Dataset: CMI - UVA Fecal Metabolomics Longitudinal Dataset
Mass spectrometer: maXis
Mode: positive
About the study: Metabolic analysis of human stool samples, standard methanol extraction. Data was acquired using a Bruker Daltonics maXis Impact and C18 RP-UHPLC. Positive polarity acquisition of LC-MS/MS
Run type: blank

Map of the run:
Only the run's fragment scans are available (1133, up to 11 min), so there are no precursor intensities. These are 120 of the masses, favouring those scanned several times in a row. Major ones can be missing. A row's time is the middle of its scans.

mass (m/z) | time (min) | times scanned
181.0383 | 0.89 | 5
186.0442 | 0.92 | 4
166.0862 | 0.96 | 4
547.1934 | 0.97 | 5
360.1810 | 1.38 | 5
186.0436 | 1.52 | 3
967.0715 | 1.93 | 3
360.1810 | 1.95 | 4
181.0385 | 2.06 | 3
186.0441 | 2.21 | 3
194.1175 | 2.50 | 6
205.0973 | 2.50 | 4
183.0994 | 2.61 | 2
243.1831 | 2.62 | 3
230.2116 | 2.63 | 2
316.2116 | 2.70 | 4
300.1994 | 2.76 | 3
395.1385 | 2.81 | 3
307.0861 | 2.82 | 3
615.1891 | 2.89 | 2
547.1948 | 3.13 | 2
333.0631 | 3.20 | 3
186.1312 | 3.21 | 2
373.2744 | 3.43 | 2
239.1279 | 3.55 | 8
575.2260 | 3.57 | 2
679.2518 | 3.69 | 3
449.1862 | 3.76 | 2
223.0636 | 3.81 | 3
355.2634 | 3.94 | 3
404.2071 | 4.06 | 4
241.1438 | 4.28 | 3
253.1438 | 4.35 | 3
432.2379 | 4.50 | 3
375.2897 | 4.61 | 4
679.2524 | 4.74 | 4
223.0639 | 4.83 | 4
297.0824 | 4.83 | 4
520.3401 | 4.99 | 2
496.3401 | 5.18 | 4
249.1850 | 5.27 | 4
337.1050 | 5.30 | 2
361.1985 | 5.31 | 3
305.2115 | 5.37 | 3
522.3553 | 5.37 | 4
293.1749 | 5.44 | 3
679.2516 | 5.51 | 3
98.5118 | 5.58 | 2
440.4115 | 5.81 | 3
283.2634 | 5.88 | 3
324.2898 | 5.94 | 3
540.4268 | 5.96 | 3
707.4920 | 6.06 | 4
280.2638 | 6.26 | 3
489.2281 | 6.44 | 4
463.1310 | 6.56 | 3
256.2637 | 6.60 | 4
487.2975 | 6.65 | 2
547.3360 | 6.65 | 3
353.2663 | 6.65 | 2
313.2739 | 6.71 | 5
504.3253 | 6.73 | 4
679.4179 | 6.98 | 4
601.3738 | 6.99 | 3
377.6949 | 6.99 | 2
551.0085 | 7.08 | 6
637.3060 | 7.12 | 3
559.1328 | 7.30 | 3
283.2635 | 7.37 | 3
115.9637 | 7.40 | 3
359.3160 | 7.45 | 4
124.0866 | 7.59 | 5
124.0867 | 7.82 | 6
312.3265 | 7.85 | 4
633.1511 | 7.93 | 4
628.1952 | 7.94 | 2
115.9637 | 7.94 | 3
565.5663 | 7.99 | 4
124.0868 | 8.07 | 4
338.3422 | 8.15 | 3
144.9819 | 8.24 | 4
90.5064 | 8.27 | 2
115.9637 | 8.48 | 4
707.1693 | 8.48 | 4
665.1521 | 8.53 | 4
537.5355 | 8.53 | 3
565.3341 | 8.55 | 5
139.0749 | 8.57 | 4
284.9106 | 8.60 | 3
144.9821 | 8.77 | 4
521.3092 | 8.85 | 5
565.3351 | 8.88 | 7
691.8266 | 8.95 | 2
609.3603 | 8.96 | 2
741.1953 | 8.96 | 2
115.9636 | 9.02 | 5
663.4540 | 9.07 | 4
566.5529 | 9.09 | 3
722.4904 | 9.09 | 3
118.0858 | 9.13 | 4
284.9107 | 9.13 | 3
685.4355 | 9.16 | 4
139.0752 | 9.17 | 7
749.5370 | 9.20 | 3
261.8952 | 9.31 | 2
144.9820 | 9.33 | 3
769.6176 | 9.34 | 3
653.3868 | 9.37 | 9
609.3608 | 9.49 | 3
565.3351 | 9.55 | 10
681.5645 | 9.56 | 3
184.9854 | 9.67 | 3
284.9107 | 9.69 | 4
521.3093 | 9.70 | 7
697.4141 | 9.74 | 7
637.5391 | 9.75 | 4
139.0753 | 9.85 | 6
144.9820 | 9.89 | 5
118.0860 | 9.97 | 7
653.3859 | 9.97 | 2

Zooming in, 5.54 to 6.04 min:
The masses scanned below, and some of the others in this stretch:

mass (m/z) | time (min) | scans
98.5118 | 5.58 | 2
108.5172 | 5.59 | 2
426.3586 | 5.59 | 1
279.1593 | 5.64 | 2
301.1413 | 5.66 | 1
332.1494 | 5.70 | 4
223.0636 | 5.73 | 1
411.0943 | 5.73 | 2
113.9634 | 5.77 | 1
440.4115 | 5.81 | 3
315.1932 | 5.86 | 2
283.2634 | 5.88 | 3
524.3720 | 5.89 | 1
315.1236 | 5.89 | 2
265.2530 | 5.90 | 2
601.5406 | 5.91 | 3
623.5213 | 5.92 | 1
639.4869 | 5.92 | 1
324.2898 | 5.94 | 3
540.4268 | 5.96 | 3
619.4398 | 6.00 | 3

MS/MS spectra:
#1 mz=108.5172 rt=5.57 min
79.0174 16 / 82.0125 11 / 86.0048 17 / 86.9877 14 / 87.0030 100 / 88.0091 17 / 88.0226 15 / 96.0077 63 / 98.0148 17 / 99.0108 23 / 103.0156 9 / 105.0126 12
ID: Formula: undetermined. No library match.

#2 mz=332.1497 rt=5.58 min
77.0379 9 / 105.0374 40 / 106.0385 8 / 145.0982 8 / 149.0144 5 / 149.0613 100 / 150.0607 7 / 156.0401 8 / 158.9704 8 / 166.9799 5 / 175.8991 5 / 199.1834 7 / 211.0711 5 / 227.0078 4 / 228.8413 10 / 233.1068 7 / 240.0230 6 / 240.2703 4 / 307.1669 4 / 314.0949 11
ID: Ion formula C18H22NO5+; adduct and structure open. This scan alone may not settle the call. Much of the strong signal is not assigned to this ion.

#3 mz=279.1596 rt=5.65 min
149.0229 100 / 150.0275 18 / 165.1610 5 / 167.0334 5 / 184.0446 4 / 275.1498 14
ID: C16H23O4+; most likely C16H22O4 as [M+H]+. No structure assigned.
Structure candidates for C16H22O4 [M+H]+, most likely first:
  Octyl hydrogen phthalate, CCCCCCCCOC(=O)c1ccccc1C(=O)O 0.10
  Diisobutyl phthalate, CC(C)COC(=O)c1ccccc1C(=O)OCC(C)C 0.07
  Dibutyl phthalate, CCCCOC(=O)c1ccccc1C(=O)OCCCC 0.04
  something else 0.79
Fragment ions:
  149.0229 = C8H5O3+
  167.0334 = C8H7O4+

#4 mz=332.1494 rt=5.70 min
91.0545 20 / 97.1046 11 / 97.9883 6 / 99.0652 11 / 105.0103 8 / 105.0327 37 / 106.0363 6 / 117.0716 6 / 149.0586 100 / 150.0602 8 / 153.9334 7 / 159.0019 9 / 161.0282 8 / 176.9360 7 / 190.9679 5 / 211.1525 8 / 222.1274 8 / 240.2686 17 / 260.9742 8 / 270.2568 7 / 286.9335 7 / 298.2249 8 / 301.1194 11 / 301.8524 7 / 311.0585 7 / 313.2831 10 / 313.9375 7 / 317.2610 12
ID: Ion formula C18H22NO5+; adduct and structure open.

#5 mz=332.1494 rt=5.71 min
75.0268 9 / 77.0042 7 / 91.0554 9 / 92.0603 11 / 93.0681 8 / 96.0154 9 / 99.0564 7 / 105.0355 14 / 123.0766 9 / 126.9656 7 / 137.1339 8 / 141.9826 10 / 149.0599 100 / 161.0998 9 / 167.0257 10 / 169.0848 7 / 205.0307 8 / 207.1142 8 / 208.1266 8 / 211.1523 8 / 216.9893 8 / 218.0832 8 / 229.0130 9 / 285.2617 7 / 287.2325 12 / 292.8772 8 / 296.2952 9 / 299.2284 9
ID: Ion formula C18H22NO5+; adduct and structure open.
Fragment ions:
  149.0599 = C9H9O2+

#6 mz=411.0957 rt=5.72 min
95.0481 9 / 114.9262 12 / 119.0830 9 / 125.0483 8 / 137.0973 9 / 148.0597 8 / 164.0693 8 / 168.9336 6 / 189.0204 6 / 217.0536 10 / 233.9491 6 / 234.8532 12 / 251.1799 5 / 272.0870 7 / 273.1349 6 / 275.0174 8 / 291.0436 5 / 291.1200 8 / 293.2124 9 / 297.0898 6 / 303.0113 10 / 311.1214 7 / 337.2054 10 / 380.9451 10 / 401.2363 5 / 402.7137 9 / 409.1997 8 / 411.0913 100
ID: Tentative composition C20H15F3N2NaO3+. Another ion of the same compound would help confirm this.

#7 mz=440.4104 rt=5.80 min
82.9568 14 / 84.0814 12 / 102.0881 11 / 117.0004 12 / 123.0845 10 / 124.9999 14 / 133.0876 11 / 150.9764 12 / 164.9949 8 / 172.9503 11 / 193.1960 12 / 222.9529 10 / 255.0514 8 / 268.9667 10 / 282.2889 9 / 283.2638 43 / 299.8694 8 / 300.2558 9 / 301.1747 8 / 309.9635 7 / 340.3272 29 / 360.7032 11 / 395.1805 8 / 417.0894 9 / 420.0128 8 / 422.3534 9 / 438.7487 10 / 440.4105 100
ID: Tentative composition C27H54NO3+.

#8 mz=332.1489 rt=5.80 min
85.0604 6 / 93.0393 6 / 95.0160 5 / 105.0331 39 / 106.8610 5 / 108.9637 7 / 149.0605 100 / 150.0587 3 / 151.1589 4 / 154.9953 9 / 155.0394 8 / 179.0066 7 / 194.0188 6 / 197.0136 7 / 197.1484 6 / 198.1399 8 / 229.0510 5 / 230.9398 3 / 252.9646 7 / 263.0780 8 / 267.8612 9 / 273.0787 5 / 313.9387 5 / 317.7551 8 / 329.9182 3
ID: Tentative composition C18H22NO5+.
Fragment ions:
  105.0331 = C7H5O+
  149.0605 = C9H9O2+
  229.0510 = C13H9O4+

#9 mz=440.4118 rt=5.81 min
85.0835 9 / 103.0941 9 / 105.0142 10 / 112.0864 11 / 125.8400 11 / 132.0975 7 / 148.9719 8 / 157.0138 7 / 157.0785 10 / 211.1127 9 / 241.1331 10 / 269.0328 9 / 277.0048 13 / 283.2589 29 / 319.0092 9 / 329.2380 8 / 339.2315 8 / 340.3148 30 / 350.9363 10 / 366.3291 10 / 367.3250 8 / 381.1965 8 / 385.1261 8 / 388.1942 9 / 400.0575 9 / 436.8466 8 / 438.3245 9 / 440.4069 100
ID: Tentative composition C27H54NO3+. This spectrum alone may not be enough to confirm it.

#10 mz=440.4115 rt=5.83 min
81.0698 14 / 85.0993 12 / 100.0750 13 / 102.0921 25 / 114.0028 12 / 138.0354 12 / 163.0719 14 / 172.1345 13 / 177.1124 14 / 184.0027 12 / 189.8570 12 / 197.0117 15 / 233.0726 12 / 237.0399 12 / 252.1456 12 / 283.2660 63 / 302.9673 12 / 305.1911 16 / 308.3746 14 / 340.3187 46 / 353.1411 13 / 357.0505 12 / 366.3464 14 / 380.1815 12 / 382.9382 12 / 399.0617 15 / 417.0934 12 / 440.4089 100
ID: Tentative composition C27H54NO3+. This spectrum alone may not be enough to confirm it. Much of the strong signal is not assigned to this ion.

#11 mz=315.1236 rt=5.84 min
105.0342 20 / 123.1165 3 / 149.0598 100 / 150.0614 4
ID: [M+H]+ of C18H18O5; a weak lead is Diethylene glycol dibenzoate, O=C(OCCOCCOC(=O)c1ccccc1)c1ccccc1 or something close to it. This scan alone may not settle the call.
Structure candidates for C18H18O5 [M+H]+, most likely first:
  Diethylene glycol dibenzoate, O=C(OCCOCCOC(=O)c1ccccc1)c1ccccc1 0.44
  something else 0.56
Fragment ions:
  105.0342 = C7H5O+
  149.0598 = C9H9O2+

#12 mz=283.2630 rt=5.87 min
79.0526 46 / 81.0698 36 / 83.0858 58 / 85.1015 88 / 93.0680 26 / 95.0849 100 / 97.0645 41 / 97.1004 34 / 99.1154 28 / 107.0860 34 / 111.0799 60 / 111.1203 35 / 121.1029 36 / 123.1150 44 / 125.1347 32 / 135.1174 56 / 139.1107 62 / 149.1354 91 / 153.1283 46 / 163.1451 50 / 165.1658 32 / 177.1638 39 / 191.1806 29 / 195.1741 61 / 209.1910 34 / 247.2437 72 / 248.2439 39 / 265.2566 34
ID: Ion formula C18H35O2+; adduct and structure open.
Fragment ions:
  81.0698 = C6H9+
  83.0858 = C6H11+
  85.1015 = C6H13+
  95.0849 = C7H11+
  97.0645 = C6H9O+
  97.1004 = C7H13+
  107.0860 = C8H11+
  111.0799 = C7H11O+
  135.1174 = C10H15+
  139.1107 = C9H15O+
  153.1283 = C10H17O+
  195.1741 = C13H23O+ (C5H12O lost)
  209.1910 = C14H25O+ (C4H10O lost)

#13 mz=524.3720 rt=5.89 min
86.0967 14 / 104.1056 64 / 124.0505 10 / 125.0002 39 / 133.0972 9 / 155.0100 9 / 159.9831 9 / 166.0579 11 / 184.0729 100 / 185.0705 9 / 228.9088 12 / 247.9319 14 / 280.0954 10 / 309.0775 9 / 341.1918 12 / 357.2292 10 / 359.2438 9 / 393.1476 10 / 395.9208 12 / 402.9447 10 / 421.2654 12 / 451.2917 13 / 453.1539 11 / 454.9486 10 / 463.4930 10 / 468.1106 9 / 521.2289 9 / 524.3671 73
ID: lysophosphatidylcholine; LPC 18:0; C26H54NO7P; [M+H]+. The spectrum gives chain length, not branching or attachment site.
Fragment ions:
  86.0967 = C5H12N+
  125.0002 = C2H6O4P+
  155.0100 = C3H8O5P+
  184.0729 = C5H15NO4P+
  524.3671 = precursor

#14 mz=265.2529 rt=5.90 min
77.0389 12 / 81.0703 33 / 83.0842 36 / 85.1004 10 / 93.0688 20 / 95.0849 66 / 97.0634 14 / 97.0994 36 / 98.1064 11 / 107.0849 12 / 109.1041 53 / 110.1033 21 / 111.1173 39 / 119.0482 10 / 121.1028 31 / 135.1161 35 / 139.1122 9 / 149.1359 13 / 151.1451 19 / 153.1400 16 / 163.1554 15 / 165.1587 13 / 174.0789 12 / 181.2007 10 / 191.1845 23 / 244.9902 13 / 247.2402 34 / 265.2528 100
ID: Ion formula C18H33O+; adduct and structure open.

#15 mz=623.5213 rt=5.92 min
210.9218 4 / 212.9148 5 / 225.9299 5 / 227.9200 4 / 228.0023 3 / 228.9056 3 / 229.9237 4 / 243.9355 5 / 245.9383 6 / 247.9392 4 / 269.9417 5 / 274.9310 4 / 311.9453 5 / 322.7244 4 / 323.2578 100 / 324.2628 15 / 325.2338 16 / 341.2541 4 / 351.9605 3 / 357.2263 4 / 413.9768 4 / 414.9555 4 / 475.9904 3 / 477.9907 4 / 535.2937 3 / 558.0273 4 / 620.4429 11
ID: Ion formula C36H72NaO6+; adduct and structure open. This scan alone may not settle the call.
Fragment ions:
  323.2578 = C20H35O3+
  325.2338 = C17H34NaO4+
  357.2263 = C17H34NaO6+

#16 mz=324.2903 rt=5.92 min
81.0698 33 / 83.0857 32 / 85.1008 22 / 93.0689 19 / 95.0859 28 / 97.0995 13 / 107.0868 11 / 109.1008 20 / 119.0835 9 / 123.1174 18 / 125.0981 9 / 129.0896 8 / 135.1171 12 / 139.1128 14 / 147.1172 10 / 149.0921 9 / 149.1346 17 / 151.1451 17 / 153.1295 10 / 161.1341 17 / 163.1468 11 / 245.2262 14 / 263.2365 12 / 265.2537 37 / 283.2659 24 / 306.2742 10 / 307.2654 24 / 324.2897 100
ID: Ion formula C20H38NO2+; adduct and structure open.

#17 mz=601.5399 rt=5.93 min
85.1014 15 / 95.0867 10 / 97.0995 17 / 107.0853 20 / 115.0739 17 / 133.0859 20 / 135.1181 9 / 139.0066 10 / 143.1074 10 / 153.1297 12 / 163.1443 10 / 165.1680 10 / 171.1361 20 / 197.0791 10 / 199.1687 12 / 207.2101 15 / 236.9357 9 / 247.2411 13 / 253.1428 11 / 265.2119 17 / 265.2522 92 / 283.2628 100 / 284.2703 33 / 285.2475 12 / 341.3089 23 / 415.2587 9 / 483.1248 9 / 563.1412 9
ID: Tentative composition C36H73O6+.
Fragment ions:
  85.1014 = C6H13+
  107.0853 = C8H11+
  143.1074 = C8H15O2+
  199.1687 = C12H23O2+
  207.2101 = C15H27+
  247.2411 = C18H31+
  265.2522 = C18H33O+
  283.2628 = C18H35O2+

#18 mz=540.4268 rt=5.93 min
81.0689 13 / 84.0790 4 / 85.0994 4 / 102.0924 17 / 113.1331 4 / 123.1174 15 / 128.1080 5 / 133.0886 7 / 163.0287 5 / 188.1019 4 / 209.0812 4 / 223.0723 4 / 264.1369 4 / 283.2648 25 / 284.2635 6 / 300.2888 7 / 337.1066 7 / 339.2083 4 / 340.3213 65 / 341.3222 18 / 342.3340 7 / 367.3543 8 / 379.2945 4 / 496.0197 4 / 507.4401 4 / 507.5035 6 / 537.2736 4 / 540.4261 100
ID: Tentative composition C31H58NO6+.
Fragment ions:
  81.0689 = C6H9+
  102.0924 = C5H12NO+
  113.1331 = C8H17+
  123.1174 = C9H15+
  128.1080 = C7H14NO+
  209.0812 = C11H13O4+
  283.2648 = C18H35O2+
  300.2888 = C18H38NO2+
  340.3213 = C21H42NO2+
  540.4261 = precursor

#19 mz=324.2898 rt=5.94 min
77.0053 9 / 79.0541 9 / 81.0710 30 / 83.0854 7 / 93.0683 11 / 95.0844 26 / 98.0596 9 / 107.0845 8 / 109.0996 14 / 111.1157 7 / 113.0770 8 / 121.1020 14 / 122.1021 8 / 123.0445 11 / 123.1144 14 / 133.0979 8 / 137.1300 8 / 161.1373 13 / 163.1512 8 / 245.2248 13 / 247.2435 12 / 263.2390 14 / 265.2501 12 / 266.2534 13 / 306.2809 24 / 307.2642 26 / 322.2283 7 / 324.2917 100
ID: Ion formula C20H38NO2+; adduct and structure open. This scan alone may not settle the call.

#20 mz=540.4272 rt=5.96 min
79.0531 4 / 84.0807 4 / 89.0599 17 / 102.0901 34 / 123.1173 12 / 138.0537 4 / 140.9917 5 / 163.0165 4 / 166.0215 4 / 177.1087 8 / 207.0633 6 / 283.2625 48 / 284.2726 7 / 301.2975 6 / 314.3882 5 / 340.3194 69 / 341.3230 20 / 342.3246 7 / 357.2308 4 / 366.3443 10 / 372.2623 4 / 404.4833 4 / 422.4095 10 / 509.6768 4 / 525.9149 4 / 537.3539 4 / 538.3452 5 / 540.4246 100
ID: Tentative composition C31H58NO6+.
Fragment ions:
  84.0807 = C5H10N+
  123.1173 = C9H15+
  283.2625 = C18H35O2+
  340.3194 = C21H42NO2+
  540.4246 = precursor

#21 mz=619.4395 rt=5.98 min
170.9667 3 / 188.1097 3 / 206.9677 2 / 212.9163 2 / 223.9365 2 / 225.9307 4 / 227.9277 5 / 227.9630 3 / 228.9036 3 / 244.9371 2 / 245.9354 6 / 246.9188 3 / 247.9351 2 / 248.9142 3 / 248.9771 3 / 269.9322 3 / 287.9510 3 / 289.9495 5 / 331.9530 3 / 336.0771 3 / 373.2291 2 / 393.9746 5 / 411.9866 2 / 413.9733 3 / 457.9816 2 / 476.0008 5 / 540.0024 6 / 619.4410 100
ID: Tentative composition C31H64NaO10+. Another ion of the same compound would help confirm this.

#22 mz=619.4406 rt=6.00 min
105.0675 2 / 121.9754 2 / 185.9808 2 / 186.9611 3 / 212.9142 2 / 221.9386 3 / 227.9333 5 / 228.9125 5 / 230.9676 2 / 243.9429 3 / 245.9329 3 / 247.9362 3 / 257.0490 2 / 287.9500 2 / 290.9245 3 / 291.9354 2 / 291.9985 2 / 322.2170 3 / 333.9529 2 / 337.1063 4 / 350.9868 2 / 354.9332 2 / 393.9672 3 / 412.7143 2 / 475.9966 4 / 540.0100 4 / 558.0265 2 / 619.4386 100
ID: Tentative composition C31H64NaO10+. Another ion of the same compound would help confirm this.

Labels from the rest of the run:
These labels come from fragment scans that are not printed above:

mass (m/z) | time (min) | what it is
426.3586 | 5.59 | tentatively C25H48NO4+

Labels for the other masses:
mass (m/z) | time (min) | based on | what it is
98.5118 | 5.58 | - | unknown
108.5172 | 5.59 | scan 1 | unknown
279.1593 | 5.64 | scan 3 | probably C16H22O4 [M+H]+
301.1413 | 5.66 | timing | probably [M+Na]+ of the molecule that gives 279.1593 (C16H22O4)
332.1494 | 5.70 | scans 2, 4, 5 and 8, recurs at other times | probably C18H22NO5+ (the spectrum may be mixed) (perhaps background, or a peak's tail)
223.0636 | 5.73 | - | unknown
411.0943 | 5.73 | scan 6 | tentatively C20H15F3N2NaO3+
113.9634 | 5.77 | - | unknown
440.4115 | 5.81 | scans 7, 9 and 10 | tentatively C27H54NO3+
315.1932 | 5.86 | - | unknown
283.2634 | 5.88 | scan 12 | C18H35O2+
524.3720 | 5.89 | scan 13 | LPC 18:0, C26H54NO7P [M+H]+
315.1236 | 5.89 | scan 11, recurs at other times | tentatively Diethylene glycol dibenzoate or an isomer, C18H18O5 [M+H]+, usually a lab contaminant (perhaps background, or a peak's tail)
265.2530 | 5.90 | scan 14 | probably C18H33O+
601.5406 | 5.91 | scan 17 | tentatively C36H73O6+
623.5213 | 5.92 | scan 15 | probably C36H72NaO6+
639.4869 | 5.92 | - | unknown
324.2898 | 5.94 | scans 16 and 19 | probably C20H38NO2+
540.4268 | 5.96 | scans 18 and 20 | tentatively C31H58NO6+
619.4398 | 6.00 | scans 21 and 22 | tentatively C31H64NaO10+

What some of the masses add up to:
- At 5.64 min, 2 masses probably come from one molecule, C16H22O4: 279.1593 [M+H]+ and 301.1413 [M+Na]+.